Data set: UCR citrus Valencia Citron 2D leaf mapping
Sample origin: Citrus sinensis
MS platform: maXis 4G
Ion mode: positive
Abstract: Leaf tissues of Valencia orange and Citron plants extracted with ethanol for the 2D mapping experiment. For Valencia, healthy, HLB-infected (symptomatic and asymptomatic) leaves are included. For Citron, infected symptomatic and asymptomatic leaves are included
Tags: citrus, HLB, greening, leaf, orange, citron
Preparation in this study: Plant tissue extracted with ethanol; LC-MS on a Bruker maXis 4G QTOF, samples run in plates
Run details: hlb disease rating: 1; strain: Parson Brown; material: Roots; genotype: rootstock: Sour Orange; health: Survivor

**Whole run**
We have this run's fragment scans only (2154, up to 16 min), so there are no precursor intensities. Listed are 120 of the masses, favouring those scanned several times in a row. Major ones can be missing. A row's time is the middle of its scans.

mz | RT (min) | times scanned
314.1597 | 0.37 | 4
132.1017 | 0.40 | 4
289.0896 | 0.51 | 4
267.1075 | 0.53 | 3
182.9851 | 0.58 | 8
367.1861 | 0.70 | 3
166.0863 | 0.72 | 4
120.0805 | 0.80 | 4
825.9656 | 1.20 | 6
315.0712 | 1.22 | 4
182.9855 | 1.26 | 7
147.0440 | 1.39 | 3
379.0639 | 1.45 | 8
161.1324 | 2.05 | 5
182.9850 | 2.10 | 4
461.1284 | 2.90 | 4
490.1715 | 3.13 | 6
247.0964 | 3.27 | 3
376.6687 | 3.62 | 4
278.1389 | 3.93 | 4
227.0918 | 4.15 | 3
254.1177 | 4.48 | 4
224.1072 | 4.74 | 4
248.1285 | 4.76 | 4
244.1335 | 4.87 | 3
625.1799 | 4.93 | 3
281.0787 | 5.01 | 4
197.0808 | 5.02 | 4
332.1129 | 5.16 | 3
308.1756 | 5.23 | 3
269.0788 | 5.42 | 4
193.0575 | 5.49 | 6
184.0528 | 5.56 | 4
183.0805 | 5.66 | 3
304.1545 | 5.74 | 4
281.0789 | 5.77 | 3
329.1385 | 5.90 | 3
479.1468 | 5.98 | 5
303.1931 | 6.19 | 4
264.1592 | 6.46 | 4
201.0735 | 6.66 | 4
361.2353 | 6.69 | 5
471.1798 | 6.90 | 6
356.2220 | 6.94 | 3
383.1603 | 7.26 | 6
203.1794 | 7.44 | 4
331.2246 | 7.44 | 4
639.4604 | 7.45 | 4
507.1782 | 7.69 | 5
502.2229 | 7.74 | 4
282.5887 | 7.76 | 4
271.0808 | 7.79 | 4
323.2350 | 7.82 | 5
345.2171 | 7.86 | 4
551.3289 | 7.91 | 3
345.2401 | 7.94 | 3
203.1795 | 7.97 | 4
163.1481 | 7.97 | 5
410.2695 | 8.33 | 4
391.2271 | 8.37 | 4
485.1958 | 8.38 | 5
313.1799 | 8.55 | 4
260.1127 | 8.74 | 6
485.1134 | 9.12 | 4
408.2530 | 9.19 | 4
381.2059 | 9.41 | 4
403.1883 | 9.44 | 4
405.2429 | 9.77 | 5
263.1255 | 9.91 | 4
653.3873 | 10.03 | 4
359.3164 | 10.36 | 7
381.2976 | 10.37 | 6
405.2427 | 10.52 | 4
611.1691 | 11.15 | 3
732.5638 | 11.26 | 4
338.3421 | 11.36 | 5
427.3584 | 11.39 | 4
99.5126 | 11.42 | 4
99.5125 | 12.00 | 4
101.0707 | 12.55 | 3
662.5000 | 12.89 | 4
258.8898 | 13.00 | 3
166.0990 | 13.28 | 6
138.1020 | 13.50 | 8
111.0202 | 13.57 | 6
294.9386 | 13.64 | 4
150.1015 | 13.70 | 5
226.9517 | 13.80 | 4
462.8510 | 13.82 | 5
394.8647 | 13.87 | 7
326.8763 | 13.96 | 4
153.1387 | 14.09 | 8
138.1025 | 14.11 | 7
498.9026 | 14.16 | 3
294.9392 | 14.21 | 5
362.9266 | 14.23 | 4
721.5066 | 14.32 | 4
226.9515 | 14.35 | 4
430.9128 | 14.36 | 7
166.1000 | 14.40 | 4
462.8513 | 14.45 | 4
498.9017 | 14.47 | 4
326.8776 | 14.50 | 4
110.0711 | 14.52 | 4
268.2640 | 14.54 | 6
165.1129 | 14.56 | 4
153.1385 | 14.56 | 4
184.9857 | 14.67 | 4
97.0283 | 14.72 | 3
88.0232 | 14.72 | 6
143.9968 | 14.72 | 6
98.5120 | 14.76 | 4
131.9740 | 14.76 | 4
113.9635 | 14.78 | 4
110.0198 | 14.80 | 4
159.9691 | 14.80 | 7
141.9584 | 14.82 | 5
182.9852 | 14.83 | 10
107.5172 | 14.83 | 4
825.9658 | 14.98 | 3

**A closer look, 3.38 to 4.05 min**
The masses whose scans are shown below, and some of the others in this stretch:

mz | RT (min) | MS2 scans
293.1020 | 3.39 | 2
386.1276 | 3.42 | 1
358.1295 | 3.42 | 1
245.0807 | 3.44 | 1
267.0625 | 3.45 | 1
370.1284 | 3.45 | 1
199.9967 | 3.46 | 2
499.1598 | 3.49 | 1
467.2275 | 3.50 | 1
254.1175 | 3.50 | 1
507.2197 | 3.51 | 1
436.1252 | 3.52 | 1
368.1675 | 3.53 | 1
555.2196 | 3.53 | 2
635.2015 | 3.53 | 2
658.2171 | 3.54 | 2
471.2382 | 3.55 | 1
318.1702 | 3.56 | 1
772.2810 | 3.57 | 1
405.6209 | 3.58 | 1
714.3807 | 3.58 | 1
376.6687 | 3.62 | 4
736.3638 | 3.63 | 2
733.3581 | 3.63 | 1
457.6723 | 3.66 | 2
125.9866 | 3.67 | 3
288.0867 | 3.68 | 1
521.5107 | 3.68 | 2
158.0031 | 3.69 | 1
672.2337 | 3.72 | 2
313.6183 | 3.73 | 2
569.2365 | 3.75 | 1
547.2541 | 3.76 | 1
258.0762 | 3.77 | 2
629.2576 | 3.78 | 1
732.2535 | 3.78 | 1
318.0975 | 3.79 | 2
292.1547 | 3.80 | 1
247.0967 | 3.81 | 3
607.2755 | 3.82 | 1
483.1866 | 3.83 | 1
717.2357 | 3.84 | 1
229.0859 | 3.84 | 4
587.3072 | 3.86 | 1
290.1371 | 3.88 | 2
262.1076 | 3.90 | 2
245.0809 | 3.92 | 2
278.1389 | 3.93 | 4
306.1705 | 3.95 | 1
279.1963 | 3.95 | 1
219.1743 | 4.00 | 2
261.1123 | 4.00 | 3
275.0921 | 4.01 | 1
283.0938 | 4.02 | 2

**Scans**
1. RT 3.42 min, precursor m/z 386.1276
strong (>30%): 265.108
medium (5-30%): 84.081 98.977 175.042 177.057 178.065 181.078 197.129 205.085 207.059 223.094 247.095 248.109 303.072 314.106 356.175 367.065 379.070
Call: By mass alone: 84.081 C5H10N+.

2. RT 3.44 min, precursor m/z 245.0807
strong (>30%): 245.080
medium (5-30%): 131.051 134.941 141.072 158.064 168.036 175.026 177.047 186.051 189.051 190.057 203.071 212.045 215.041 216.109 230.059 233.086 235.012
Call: Ion C14H13O4+, likely [M+H]+ of C14H12O4; structure open.

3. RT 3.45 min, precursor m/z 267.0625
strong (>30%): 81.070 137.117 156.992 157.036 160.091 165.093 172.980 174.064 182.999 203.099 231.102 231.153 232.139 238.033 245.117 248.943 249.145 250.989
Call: Comes out with scan 2, and the two masses fit one molecule, C14H12O4, as [M+H]+ there and [M+Na]+ here. Going by this scan only: By mass alone: 81.070 C6H9+.

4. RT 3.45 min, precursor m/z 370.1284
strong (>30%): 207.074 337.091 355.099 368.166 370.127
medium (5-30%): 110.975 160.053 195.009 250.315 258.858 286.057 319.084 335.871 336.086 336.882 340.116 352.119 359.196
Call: Tentative composition C20H20NO6+.

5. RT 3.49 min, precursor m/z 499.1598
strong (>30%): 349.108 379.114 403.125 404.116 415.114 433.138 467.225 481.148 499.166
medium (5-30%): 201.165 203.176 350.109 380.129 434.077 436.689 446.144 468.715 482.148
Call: Losses from the precursor: H2O to 481.148. Candidate ion formulas, none certain: C25H24N4NaO6+, score 0.08.

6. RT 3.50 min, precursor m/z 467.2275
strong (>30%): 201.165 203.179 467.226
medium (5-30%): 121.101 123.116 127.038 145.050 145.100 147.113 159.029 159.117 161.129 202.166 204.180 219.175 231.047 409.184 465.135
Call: Tentative composition C24H35O9+. Estimated probability 0.79.
Peak assignments: m/z 467.226 precursor; m/z 409.184 C21H29O8+ loss of C3H6O; m/z 219.175 C15H23O+; m/z 203.179 C15H23+; m/z 201.165 C15H21+; m/z 159.117 C12H15+; m/z 159.029 C6H7O5+; m/z 145.100 C11H13+; m/z 145.050 C6H9O4+; m/z 127.038 C6H7O3+; m/z 123.116 C9H15+; m/z 121.101 C9H13+

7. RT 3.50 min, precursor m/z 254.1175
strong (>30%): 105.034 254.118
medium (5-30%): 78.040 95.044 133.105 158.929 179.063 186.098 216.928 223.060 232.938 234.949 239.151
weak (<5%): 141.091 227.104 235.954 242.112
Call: Tentative composition C16H16NO2+. Estimated probability 0.69.
Peak assignments: m/z 254.118 precursor; m/z 105.034 C7H5O+ loss of C9H11NO

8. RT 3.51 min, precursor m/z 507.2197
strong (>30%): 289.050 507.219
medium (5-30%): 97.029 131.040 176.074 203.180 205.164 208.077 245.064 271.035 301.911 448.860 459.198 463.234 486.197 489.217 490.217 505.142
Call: Tentative composition C24H36NaO10+.

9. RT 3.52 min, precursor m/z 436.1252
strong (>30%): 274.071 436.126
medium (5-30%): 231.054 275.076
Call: Ion C20H22NO10+, likely [M+H]+ of C20H21NO10; structure open. Estimated probability 0.89.
Peak assignments: m/z 436.126 precursor; m/z 274.071 C14H12NO5+ loss of C6H10O5

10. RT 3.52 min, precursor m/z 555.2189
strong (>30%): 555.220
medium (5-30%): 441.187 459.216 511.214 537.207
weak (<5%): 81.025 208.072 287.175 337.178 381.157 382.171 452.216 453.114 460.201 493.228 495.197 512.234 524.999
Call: Tentative composition C28H36NaO10+. A better scan would help confirm this. Estimated probability 0.72.
Peak assignments: m/z 555.220 precursor; m/z 537.207 C28H34NaO9+ loss of H2O; m/z 495.197 C26H32NaO8+ loss of C2H4O2; m/z 459.216 C27H32NaO5+ loss of CH4O5; m/z 453.114 C22H22NaO9+ loss of C6H14O; m/z 381.157 C19H25O8+ loss of C9H11NaO2

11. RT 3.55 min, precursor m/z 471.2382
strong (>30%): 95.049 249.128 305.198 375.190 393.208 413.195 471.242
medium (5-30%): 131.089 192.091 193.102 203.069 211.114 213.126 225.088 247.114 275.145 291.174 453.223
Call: Tentative composition C27H35O7+. Estimated probability 0.58.
Peak assignments: m/z 471.242 precursor; m/z 453.223 C27H33O6+ loss of H2O; m/z 413.195 C24H29O6+ loss of C3H6O; m/z 393.208 C25H29O4+ loss of C2H6O3; m/z 305.198 C15H29O6+ loss of C12H6O; m/z 291.174 C21H23O+ loss of C6H12O6; m/z 275.145 C20H19O+ loss of C7H16O6; m/z 249.128 C18H17O+; m/z 247.114 C18H15O+; m/z 213.126 C15H17O+; m/z 203.069 C12H11O3+; m/z 193.102 C15H13+; m/z 95.049 C6H7O+

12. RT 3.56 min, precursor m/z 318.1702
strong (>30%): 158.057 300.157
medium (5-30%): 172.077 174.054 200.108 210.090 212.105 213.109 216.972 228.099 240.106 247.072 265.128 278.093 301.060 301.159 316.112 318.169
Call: Tentative composition C18H24NO4+. Much of the strong signal is not assigned to this ion.

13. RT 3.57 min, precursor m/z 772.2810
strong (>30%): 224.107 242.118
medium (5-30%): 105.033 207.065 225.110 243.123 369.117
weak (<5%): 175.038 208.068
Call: Tentative composition C38H46NO16+. Estimated probability 0.61.
Peak assignments: m/z 369.117 C17H21O9+; m/z 242.118 C15H16NO2+; m/z 224.107 C15H14NO+; m/z 207.065 C11H11O4+; m/z 175.038 C10H7O3+; m/z 105.033 C7H5O+

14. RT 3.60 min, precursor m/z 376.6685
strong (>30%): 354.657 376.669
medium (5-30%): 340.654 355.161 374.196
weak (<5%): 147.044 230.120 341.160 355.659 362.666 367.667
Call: Likely inorganic or metal-containing ion. A better scan would help confirm this. Estimated probability 0.78.

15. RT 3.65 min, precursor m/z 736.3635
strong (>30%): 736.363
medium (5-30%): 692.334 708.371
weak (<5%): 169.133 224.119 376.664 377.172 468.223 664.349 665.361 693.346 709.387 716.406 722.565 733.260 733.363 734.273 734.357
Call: Ion C35H51N7NaO9+, likely [M+Na]+ of C35H51N7O9; structure open. Estimated probability 0.88. Class: Carboxylic acids and derivatives. A better scan would help confirm this.
Peak assignments: m/z 708.371 C34H51N7NaO8+ loss of CO; m/z 664.349 C34H46N7O7+; m/z 224.119 C14H14N3+; m/z 169.133 C9H17N2O+

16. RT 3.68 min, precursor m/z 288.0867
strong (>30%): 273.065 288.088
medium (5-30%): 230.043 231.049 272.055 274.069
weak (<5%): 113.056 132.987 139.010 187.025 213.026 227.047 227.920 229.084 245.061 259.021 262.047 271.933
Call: Tentative composition C15H14NO5+. Estimated probability 0.60.
Peak assignments: m/z 288.088 precursor; m/z 272.055 C14H10NO5+ loss of CH4

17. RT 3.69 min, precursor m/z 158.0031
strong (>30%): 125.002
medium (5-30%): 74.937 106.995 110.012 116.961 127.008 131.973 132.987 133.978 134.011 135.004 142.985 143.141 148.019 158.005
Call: Likely inorganic or metal-containing ion. A better scan would help confirm this. Estimated probability 0.69.

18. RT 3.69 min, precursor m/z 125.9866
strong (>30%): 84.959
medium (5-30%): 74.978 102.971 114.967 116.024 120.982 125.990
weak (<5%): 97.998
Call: Likely calcium adduct ion: CaC3H4NO2+. Estimated probability 0.65.

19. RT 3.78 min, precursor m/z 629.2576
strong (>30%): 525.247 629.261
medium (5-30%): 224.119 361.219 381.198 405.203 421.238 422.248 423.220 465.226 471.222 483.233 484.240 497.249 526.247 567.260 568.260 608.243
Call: Tentative composition C31H42NaO12+. Estimated probability 0.58.
Peak assignments: m/z 629.261 precursor; m/z 567.260 C30H40NaO9+ loss of CH2O3; m/z 497.249 C27H38NaO7+ loss of C4H4O5

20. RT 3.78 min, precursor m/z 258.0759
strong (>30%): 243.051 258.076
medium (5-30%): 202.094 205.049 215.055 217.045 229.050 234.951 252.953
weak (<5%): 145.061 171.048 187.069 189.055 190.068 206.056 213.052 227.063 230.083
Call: Tentative composition C14H12NO4+. Estimated probability 0.58.
Peak assignments: m/z 258.076 precursor; m/z 230.083 C13H12NO3+ loss of CO; m/z 229.050 C13H9O4+ loss of CH3N; m/z 205.049 C11H9O4+ loss of C3H3N; m/z 189.055 C11H9O3+ loss of C3H3NO

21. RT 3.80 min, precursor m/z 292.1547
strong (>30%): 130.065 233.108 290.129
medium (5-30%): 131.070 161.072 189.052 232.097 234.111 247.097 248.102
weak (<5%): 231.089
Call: Losses from the precursor: C2H7N to 247.097. By mass alone: 130.065 C9H8N+.

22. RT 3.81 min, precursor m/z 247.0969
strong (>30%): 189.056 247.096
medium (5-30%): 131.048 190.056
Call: Ion C14H15O4+, likely [M+H]+ of C14H14O4; structure open. A better scan would help confirm this. Estimated probability 0.81.
Peak assignments: m/z 247.096 precursor; m/z 189.056 C11H9O3+ loss of C3H6O; m/z 131.048 C9H7O+ loss of C5H8O3
Candidates for C14H14O4 [M+H]+, with the chance of each: Diallyl phthalate, C=CCOC(=O)c1ccccc1C(=O)OCC=C (0.18); 7-methoxy-8-(3-oxobutyl)chromen-2-one, COc1ccc2ccc(=O)oc2c1CCC(C)=O (0.07); 8-methoxy-3-methylidene-4-(2-oxopropyl)-4H-chromen-2-one, C=C1C(=O)Oc2c(OC)cccc2C1CC(C)=O (0.03); not listed (0.72)

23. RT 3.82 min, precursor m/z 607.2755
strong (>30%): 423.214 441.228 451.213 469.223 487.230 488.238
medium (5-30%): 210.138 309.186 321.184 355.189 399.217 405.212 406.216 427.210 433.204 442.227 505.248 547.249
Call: Ion C31H43O12+, likely [M+H]+ of C31H42O12; structure open. Estimated probability 0.89.
Peak assignments: m/z 547.249 C29H39O10+ loss of C2H4O2; m/z 505.248 C27H37O9+ loss of C4H6O3; m/z 487.230 C27H35O8+ loss of C4H8O4; m/z 469.223 C27H33O7+ loss of C4H10O5; m/z 441.228 C26H33O6+ loss of C5H10O6; m/z 433.204 C20H33O10+ loss of C11H10O2; m/z 427.210 C25H31O6+ loss of C6H12O6; m/z 423.214 C26H31O5+ loss of C5H12O7; m/z 405.212 C19H33O9+; m/z 399.217 C24H31O5+; m/z 355.189 C22H27O4+; m/z 321.184 C22H25O2+; m/z 309.186 C21H25O2+

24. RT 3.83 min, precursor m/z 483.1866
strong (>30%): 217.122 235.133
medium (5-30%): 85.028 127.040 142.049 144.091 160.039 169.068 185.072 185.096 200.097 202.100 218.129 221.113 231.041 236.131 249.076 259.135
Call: Ion C23H31O11+, likely [M+H]+ of C23H30O11; structure open. A better scan would help confirm this. Estimated probability 0.81.
Peak assignments: m/z 259.135 C16H19O3+; m/z 249.076 C13H13O5+; m/z 235.133 C14H19O3+; m/z 217.122 C14H17O2+; m/z 185.096 C13H13O+; m/z 127.040 C6H7O3+; m/z 85.028 C4H5O2+

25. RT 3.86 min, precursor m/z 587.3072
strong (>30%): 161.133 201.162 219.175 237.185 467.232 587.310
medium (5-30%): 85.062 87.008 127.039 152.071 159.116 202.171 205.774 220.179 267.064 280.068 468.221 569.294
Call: Tentative composition C29H47O12+. Estimated probability 0.71.
Peak assignments: m/z 587.310 precursor; m/z 569.294 C29H45O11+ loss of H2O; m/z 267.064 C16H11O4+; m/z 237.185 C15H25O2+; m/z 219.175 C15H23O+; m/z 201.162 C15H21+; m/z 161.133 C12H17+; m/z 159.116 C12H15+; m/z 127.039 C6H7O3+; m/z 87.008 C3H3O3+

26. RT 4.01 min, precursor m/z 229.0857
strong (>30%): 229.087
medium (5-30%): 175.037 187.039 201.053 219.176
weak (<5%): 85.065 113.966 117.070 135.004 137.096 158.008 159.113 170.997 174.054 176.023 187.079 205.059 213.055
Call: Tentative composition C14H13O3+.

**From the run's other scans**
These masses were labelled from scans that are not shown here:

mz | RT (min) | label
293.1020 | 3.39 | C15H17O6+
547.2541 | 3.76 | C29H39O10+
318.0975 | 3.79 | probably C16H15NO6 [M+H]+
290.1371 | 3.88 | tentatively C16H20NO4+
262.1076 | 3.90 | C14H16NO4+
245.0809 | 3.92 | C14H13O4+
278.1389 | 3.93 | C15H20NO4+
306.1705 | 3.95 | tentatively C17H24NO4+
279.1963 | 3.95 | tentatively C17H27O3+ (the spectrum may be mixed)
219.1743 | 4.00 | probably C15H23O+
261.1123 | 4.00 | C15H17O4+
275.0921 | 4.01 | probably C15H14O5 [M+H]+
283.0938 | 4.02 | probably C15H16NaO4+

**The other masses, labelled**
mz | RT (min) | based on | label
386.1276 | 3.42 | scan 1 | not assigned
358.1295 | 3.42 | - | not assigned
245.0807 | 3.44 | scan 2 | probably C14H12O4 [M+H]+
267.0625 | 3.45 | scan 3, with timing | probably [M+Na]+ of the molecule that gives 245.0807 (C14H12O4)
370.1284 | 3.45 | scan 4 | tentatively C20H20NO6+
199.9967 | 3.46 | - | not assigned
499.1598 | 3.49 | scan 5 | not assigned
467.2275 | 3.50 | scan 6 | tentatively C24H35O9+
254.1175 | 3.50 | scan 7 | tentatively C16H16NO2+
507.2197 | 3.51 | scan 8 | tentatively C24H36NaO10+
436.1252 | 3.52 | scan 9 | probably C20H21NO10 [M+H]+
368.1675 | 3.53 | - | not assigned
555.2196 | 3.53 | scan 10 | tentatively C28H36NaO10+
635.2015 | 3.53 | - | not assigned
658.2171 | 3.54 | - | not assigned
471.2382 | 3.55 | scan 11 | tentatively C27H35O7+
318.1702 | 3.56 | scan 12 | tentatively C18H24NO4+ (the spectrum may be mixed)
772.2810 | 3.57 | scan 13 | tentatively C38H46NO16+
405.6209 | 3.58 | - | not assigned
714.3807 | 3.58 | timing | probably [M+H]+ of the molecule that gives 736.3638 (C35H51N7O9)
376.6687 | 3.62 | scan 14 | probably an inorganic or metal-containing ion
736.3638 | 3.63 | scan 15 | probably C35H51N7O9 [M+Na]+
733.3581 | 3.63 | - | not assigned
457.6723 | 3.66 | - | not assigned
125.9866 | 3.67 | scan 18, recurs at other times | probably a calcium adduct ion (perhaps background, or a peak's tail)
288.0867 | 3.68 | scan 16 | tentatively C15H14NO5+
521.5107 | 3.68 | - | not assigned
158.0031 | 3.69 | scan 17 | probably an inorganic or metal-containing ion
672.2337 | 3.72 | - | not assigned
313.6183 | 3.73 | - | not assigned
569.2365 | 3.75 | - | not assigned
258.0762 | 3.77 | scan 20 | tentatively C14H12NO4+
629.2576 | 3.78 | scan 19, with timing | probably [M+Na]+ of the molecule that gives 607.2755 (C31H42O12)
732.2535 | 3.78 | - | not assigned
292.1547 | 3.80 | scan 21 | not assigned
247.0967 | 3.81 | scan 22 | probably C14H14O4 [M+H]+
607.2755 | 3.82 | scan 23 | probably C31H42O12 [M+H]+
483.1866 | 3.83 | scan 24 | probably C23H30O11 [M+H]+
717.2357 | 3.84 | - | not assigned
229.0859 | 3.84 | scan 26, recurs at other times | tentatively C14H13O3+ (perhaps background, or a peak's tail)
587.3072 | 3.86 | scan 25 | tentatively C29H47O12+

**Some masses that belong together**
- At 3.44 min, 2 masses probably come from one molecule, C14H12O4: 245.0807 [M+H]+ and 267.0625 [M+Na]+.
- At 3.63 min, 2 masses probably come from one molecule, C35H51N7O9: 736.3638 [M+Na]+ and 714.3807 [M+H]+.
- At 3.82 min, 2 masses probably come from one molecule, C31H42O12: 607.2755 [M+H]+ and 629.2576 [M+Na]+.